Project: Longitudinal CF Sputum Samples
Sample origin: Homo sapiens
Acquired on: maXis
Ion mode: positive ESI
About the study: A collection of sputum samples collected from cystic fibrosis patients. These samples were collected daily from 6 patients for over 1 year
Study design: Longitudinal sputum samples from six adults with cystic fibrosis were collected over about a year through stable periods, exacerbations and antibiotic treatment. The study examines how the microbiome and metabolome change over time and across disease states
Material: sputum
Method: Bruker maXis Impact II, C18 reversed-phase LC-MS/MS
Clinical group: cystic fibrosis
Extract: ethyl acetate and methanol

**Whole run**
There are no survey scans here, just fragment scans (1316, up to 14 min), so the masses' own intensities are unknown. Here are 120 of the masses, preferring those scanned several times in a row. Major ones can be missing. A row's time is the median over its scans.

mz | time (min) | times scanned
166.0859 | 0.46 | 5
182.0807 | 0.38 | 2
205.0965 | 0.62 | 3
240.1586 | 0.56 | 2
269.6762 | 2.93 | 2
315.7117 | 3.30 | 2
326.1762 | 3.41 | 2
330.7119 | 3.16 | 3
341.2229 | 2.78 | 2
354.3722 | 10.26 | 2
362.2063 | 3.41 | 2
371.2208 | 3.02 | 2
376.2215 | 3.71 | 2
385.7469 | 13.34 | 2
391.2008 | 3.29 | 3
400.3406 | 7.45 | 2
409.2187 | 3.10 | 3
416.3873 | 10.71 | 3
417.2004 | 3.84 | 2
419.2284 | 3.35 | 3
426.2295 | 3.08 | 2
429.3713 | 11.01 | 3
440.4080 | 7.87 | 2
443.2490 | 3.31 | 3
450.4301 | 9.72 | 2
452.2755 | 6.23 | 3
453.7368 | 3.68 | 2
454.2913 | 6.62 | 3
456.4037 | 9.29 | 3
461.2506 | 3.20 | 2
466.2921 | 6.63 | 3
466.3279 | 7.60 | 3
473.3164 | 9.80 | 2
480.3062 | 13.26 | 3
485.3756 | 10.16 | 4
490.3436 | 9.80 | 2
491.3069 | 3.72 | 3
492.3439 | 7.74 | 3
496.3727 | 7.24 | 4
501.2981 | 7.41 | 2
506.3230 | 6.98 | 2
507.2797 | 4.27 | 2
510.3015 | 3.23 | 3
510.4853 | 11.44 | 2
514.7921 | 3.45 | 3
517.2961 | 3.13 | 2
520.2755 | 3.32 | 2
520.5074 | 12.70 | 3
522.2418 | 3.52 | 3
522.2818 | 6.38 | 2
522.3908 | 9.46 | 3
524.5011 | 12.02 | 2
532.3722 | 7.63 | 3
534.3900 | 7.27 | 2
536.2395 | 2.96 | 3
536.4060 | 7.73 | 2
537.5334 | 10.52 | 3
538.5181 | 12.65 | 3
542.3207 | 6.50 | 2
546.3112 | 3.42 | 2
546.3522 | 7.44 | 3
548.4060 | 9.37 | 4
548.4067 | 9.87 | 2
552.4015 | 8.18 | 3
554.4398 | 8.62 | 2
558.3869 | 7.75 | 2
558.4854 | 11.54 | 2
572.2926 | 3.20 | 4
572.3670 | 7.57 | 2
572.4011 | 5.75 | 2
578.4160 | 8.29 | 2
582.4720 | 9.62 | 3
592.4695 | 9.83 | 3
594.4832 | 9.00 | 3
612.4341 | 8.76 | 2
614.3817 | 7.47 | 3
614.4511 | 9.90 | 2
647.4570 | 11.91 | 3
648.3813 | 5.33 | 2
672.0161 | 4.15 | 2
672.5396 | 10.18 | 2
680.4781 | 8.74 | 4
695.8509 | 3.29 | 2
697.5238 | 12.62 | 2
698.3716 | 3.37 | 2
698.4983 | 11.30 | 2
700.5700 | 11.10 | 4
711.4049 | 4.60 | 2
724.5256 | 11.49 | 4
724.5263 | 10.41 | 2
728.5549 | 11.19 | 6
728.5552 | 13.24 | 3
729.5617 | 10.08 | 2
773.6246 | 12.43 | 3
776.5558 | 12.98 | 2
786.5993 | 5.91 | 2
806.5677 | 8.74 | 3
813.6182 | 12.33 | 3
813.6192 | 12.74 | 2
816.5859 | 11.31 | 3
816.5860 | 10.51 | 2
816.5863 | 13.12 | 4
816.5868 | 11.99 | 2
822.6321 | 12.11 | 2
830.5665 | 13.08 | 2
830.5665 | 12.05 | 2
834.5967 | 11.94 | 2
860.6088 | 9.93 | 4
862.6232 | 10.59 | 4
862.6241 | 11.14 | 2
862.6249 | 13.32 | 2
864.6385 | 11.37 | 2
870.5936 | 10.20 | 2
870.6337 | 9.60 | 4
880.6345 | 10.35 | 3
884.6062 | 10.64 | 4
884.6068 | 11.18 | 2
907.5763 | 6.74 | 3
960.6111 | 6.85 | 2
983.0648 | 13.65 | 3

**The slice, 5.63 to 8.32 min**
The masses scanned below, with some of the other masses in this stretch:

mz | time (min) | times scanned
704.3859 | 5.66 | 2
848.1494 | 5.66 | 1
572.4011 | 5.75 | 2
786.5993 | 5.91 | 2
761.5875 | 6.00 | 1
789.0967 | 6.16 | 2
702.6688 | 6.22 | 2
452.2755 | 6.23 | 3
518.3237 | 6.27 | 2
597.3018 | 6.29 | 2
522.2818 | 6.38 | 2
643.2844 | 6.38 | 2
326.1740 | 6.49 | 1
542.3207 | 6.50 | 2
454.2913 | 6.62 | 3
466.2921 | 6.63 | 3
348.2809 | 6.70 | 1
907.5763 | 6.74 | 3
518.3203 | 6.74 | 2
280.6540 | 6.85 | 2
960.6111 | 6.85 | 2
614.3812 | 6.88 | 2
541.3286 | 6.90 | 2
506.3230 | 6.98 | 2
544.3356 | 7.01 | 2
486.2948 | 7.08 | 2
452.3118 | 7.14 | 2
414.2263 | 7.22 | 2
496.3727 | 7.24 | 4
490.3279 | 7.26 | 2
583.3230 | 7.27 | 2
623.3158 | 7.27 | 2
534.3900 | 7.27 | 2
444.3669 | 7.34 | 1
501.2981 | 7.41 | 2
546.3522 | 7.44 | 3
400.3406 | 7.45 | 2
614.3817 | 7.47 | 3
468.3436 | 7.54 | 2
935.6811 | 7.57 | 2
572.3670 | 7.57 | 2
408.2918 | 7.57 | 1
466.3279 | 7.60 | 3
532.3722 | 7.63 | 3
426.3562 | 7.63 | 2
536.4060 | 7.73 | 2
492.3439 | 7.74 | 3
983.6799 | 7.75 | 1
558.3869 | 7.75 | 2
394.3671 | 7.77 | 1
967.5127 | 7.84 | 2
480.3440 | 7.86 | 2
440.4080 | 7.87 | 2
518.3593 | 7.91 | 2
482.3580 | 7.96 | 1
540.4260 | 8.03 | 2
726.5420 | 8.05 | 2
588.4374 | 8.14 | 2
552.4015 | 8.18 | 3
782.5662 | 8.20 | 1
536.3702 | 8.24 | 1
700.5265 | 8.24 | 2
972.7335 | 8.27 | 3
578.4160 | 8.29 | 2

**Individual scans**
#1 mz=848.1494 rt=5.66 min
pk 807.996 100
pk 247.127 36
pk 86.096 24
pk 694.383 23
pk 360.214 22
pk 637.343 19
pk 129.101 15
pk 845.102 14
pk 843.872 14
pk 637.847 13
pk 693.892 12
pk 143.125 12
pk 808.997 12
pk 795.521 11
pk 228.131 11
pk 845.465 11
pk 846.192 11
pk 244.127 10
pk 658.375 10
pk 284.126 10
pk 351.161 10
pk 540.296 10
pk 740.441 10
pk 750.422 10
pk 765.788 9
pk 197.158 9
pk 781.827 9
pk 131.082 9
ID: Low-mass fragments fit 86.096 C5H12N+. Commonly read as 86.096 (leucine or isoleucine immonium), though other structures fit. Formula: undetermined. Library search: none.

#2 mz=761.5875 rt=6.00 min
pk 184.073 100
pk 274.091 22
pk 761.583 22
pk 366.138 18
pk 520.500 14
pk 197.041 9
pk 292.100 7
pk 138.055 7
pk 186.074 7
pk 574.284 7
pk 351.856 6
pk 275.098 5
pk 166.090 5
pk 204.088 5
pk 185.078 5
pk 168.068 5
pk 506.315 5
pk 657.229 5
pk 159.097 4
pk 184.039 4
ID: Best ion formula, uncertain: C42H83NO8P+. The selected precursor is its M+1 isotope peak.

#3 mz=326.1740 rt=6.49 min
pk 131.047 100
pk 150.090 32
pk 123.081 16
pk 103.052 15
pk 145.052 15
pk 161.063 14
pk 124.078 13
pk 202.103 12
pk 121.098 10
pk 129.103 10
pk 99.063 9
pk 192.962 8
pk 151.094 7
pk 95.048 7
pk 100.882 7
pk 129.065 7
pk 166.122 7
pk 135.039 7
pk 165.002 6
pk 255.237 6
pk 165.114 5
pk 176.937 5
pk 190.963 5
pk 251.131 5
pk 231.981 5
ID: Likely formula C20H23NO3 ([M+H]+, ion C20H24NO3+). Some main peaks are unassigned, so the spectrum may be mixed.

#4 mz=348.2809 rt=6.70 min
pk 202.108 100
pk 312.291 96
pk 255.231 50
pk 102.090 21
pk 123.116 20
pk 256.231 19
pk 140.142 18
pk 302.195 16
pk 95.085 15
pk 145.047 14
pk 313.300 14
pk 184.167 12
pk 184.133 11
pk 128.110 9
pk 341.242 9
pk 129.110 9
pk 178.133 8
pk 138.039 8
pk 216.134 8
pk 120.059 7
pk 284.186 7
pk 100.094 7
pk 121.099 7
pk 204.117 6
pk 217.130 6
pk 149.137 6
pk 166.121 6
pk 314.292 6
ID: Low-mass fragments fit 123.116 C9H15+, 95.085 C7H11+. Formula: undetermined. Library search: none.

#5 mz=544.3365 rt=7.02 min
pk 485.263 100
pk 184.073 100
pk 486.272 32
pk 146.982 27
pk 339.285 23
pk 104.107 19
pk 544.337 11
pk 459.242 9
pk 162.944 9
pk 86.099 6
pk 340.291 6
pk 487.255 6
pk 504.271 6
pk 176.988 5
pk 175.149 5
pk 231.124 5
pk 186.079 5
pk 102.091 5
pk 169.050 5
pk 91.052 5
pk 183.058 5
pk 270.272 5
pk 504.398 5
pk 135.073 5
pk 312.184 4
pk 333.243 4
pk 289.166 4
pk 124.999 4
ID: The ion is C26H52NNaO7P+.
Peak assignments: 102.091: C5H12NO+; 104.107: C5H14NO+; 146.982: C2H5NaO4P+; 169.050: C8H9O4+; 339.285: C19H40NaO3+; 485.263: C23H43NaO7P+; 544.337: precursor

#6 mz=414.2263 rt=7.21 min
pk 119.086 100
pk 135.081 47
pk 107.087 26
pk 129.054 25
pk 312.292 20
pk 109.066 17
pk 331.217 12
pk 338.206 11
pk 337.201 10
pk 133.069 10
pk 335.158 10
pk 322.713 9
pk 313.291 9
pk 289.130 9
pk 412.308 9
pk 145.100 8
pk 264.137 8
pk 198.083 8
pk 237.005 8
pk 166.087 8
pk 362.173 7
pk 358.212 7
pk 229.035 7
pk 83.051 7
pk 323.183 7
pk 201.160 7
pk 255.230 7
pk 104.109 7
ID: The ion is C24H32NO5+.
Peak assignments: 119.086: C9H11+; 129.054: C6H9O3+; 135.081: C9H11O+; 145.100: C11H13+; 264.137: C18H18NO+; 323.183: C18H27O5+; 337.201: C19H29O5+; 362.173: C23H24NO3+

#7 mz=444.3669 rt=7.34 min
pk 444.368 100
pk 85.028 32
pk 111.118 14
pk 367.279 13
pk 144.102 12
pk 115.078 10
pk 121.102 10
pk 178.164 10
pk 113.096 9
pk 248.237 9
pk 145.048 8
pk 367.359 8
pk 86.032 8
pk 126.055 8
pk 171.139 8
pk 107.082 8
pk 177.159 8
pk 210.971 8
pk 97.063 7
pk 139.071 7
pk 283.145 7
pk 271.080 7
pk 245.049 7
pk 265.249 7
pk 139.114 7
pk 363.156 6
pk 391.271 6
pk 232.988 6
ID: acylcarnitine; CAR 18:0;O; C25H49NO5; [M+H]+.
Peak assignments: 85.028: C4H5O2+; 113.096: C7H13O+; 126.055: C6H8NO2+; 144.102: C7H14NO2+; 444.368: precursor

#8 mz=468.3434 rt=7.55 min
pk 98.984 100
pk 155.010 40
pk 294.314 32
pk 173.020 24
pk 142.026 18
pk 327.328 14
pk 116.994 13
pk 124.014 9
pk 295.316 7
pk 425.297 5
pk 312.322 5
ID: Probably LPE O-18:0, C23H50NO6P, as [M+H]+. A better scan would help confirm this.
Peak assignments: 98.984: H4O4P+; 142.026: C2H9NO4P+; 155.010: C3H8O5P+; 173.020: C3H10O6P+; 294.314: C20H40N+

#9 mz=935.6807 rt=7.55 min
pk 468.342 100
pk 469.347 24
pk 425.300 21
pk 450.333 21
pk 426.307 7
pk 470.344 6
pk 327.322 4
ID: Appears at about the same time as scan 8, and the two masses fit one molecule, C23H50NO6P, as [M+H]+ there and [2M+H]+ here. The ion is then C46H101N2O12P2+.
Peak assignments: 450.333: C23H49NO5P+; 468.342: C23H51NO6P+

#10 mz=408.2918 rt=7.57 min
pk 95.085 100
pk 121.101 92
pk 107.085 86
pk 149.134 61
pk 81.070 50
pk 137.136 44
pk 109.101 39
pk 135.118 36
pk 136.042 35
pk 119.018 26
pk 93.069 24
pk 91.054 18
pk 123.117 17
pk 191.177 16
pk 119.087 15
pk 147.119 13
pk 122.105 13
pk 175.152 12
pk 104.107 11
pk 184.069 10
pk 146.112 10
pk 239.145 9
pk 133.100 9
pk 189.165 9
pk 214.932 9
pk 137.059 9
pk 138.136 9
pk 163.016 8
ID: Likely formula C24H41NO2S ([M+H]+, ion C24H42NO2S+).
Chance of each structure for C24H41NO2S [M+H]+: COC(=O)C(CS)NCC=C(C)CCC=C(C)CCC=C(C)CCC=C(C)C 0.19; other 0.81
Peak assignments: 81.070: C6H9+; 91.054: C7H7+; 93.069: C7H9+; 95.085: C7H11+; 104.107: C5H14NO+; 107.085: C8H11+; 109.101: C8H13+; 121.101: C9H13+; 123.117: C9H15+; 136.042: C4H10NO2S+; 137.059: C8H9O2+; 147.119: C8H19S+; 175.152: C10H23S+; 239.145: C14H23OS+

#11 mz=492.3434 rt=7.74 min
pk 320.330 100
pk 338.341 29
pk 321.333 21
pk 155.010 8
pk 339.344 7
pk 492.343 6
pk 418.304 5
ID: The ion is C25H51NO6P+.
Peak assignments: 155.010: C3H8O5P+; 320.330: C22H42N+; 338.341: C22H44NO+; 492.343: precursor

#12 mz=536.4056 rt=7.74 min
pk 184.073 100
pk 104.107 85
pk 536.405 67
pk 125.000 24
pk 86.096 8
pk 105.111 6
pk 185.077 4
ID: Tentatively the lipid LPC O-20:1 (C28H58NO6P, [M+H]+).
Peak assignments: 86.096: C5H12N+; 104.107: C5H14NO+; 125.000: C2H6O4P+; 536.405: precursor

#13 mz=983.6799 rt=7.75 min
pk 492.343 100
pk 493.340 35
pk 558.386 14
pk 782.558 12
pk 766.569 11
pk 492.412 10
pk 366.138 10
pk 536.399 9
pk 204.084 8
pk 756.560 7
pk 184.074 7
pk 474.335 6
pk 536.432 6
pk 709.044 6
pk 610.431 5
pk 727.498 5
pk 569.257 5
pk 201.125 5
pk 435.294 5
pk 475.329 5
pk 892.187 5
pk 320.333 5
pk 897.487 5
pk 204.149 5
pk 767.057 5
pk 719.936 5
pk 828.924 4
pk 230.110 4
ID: Probably LPE O-20:2, C25H50NO6P, as [2M+H]+. This ion alone may not settle the call.
Peak assignments: 492.343: C25H51NO6P+; 569.257: C20H47N2O12P2+; 610.431: C34H60NO8+

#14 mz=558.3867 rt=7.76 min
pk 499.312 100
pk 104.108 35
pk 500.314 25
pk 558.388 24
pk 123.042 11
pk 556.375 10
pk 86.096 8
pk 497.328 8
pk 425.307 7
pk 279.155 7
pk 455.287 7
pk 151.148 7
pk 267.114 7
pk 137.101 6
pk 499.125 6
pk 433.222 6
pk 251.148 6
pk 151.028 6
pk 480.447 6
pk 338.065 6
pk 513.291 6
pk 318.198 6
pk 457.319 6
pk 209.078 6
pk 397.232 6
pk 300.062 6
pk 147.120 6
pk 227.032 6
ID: Elutes with scan 12, and the two masses fit one molecule, C28H58NO6P, as [M+H]+ there and [M+Na]+ here. Tentatively the lipid LPC O-20:1 (C28H58NO6P, [M+Na]+).
Peak assignments: 86.096: C5H12N+; 151.148: C11H19+; 455.287: C23H45NaO5P+; 499.312: C25H49NaO6P+; 558.388: precursor

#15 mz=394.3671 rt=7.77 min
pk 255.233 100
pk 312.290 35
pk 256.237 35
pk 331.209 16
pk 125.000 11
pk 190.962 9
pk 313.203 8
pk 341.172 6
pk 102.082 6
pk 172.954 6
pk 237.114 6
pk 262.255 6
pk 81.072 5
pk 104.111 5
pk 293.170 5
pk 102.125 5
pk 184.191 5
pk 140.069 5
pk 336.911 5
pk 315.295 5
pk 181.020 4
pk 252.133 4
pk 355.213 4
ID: Best ion formula, uncertain: C25H48NO2+. A better scan would help confirm this.

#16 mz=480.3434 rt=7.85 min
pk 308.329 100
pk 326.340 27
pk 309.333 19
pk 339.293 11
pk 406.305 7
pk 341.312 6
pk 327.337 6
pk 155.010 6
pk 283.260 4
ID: The ion is C24H51NO6P+.
Peak assignments: 155.010: C3H8O5P+; 308.329: C21H42N+; 326.340: C21H44NO+

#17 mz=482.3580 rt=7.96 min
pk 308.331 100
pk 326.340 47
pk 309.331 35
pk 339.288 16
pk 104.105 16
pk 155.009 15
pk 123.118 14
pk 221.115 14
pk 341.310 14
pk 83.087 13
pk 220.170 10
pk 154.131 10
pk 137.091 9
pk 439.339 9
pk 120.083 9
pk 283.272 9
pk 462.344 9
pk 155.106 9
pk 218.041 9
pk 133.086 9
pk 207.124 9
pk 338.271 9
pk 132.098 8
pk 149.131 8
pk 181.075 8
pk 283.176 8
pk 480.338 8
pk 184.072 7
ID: Tentatively the lipid LPC O-16:0 (C24H52NO6P, [M+H]+). A better scan would help confirm this.
Peak assignments: 155.106: C9H15O2+; 220.170: C14H22NO+; 308.331: C21H42N+; 326.340: C21H44NO+; 339.288: C21H39O3+

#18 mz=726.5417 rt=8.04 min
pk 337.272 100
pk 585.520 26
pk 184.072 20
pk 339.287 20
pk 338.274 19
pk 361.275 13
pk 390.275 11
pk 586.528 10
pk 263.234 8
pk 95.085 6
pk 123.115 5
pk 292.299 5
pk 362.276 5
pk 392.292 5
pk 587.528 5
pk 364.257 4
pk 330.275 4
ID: The ion is C41H77NO7P+.
Peak assignments: 95.085: C7H11+; 292.299: C20H38N+; 337.272: C21H37O3+; 339.287: C21H39O3+; 361.275: C26H35N+•; 390.275: C20H41NO4P+; 585.520: C39H69O3+; 586.528: C35H73NO3P+

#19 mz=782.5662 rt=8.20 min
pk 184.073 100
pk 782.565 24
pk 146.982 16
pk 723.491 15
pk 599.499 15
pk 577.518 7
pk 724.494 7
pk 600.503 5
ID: The ion is C42H82NNaO8P+. Likely class: Glycerophospholipids.
Peak assignments: 146.982: C2H5NaO4P+; 577.518: C37H69O4+; 723.491: C39H73NaO8P+; 782.565: precursor

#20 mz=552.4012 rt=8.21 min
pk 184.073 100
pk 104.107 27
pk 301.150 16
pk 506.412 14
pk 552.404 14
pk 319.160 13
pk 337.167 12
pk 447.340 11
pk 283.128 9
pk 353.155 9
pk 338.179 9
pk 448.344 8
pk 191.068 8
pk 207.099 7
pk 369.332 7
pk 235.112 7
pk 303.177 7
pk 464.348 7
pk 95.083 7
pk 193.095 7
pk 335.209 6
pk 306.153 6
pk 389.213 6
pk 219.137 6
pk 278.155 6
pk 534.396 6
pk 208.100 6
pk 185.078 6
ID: LPC 20:0, C28H58NO7P, [M+H]+; lysophosphatidylcholine by its class-specific fragments. The spectrum gives chain length, not branching or attachment site.
Peak assignments: 104.107: C5H14NO+; 219.137: C14H19O2+; 464.348: C24H51NO5P+; 552.404: precursor

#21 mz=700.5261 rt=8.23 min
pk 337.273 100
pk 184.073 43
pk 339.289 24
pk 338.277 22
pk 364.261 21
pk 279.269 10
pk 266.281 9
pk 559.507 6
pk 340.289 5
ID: The ion is C39H75NO7P+.
Peak assignments: 337.273: C21H37O3+; 339.289: C21H39O3+; 559.507: C37H67O3+

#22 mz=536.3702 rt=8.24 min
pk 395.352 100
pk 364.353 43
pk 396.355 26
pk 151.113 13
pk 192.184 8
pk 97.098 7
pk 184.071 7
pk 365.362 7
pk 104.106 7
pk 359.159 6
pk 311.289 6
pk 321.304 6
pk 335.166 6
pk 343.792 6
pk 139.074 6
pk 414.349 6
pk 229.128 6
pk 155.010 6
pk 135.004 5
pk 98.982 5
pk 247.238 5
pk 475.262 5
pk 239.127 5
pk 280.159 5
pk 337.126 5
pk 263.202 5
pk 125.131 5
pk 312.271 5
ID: The ion is C27H55NO7P+.
Peak assignments: 104.106: C5H14NO+; 125.131: C9H17+; 155.010: C3H8O5P+; 239.127: C13H19O4+; 395.352: C25H47O3+

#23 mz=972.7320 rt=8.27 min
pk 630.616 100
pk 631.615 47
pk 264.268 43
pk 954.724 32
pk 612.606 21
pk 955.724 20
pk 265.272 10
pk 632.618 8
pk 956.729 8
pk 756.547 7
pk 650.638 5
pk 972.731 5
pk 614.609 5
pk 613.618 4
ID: Likely formula C54H101NO13 ([M+H]+, ion C54H102NO13+).
Peak assignments: 264.268: C18H34N+; 612.606: C42H78NO+; 630.616: C42H80NO2+; 756.547: C38H78NO13+; 954.724: C54H100NO12+; 955.724: C54H101NO12+•; 972.731: precursor

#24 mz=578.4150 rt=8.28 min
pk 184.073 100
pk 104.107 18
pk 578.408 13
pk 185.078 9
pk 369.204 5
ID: Lipid: LPC 22:1 (C30H60NO7P, [M+H]+).
Peak assignments: 104.107: C5H14NO+; 369.204: C16H34O7P+

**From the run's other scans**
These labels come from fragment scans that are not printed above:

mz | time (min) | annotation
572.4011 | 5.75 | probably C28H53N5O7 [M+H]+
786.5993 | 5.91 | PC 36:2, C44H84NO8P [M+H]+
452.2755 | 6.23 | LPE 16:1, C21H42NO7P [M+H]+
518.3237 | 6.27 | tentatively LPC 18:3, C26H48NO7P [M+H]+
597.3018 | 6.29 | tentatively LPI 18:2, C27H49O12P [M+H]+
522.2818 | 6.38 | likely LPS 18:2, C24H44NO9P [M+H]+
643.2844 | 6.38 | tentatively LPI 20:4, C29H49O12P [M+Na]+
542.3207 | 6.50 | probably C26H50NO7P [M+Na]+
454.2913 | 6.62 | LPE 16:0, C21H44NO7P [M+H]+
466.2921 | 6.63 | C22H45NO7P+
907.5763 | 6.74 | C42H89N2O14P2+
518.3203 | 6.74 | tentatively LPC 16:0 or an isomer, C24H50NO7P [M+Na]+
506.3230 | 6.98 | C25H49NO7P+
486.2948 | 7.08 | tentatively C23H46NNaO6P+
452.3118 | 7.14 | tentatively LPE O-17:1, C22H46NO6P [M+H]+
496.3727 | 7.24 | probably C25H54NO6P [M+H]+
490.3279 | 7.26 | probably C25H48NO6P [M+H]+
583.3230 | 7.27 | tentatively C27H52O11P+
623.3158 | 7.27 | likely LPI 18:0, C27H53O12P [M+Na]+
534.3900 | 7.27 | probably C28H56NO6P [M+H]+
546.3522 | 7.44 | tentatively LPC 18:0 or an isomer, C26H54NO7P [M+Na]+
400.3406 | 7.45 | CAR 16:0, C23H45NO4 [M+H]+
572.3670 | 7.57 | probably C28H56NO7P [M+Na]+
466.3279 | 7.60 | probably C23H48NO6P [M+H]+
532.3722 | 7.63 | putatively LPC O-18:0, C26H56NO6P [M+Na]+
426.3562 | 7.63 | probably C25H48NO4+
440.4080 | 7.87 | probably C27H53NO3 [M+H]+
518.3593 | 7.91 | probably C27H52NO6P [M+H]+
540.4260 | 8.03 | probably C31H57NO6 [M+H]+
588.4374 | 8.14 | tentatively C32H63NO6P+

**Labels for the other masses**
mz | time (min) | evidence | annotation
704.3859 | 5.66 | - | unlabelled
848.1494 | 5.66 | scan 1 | unlabelled
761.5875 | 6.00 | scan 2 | perhaps an isotope peak of C42H83NO8P+
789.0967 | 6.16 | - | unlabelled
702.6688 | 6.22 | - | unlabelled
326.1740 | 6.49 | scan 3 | probably C20H23NO3 [M+H]+ (the spectrum may be mixed)
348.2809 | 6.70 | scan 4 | unlabelled
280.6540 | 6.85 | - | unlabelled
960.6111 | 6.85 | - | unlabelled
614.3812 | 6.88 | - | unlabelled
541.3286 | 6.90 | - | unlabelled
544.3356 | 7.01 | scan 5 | C26H52NNaO7P+
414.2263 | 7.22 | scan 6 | C24H32NO5+
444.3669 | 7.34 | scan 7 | CAR 18:0;O, C25H49NO5 [M+H]+
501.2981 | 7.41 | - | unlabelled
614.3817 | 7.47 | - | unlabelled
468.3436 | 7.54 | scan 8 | likely LPE O-18:0, C23H50NO6P [M+H]+
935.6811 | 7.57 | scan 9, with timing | probably [2M+H]+ of the molecule that gives 468.3436 (likely LPE O-18:0)
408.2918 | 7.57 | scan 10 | probably C24H41NO2S [M+H]+
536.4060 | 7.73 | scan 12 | tentatively LPC O-20:1, C28H58NO6P [M+H]+
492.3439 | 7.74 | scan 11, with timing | probably [M+H]+ of the molecule that gives 983.6799 (likely LPE O-20:2)
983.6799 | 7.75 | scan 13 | likely LPE O-20:2, C25H50NO6P [2M+H]+
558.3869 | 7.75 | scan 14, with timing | probably [M+Na]+ of the molecule that gives 536.4060 (tentatively LPC O-20:1)
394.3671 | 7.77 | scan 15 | tentatively C25H48NO2+
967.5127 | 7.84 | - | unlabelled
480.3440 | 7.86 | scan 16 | C24H51NO6P+
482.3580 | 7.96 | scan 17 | tentatively LPC O-16:0, C24H52NO6P [M+H]+
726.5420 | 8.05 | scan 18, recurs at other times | C41H77NO7P+ (perhaps background, or a peak's tail)
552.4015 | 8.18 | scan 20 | LPC 20:0, C28H58NO7P [M+H]+
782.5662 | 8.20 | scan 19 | C42H82NNaO8P+
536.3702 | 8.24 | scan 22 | C27H55NO7P+
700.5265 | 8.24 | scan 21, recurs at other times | C39H75NO7P+ (perhaps background, or a peak's tail)
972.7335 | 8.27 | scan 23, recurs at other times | probably C54H101NO13 [M+H]+ (perhaps background, or a peak's tail)
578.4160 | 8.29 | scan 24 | LPC 22:1, C30H60NO7P [M+H]+

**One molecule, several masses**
- At 7.54 min, 2 masses probably come from one molecule, likely LPE O-18:0 (C23H50NO6P): 468.3436 [M+H]+ and 935.6811 [2M+H]+.
- At 7.73 min, 2 masses probably come from one molecule, tentatively LPC O-20:1 (C28H58NO6P): 536.4060 [M+H]+ and 558.3869 [M+Na]+.
- At 7.75 min, 2 masses probably come from one molecule, likely LPE O-20:2 (C25H50NO6P): 983.6799 [2M+H]+ and 492.3439 [M+H]+.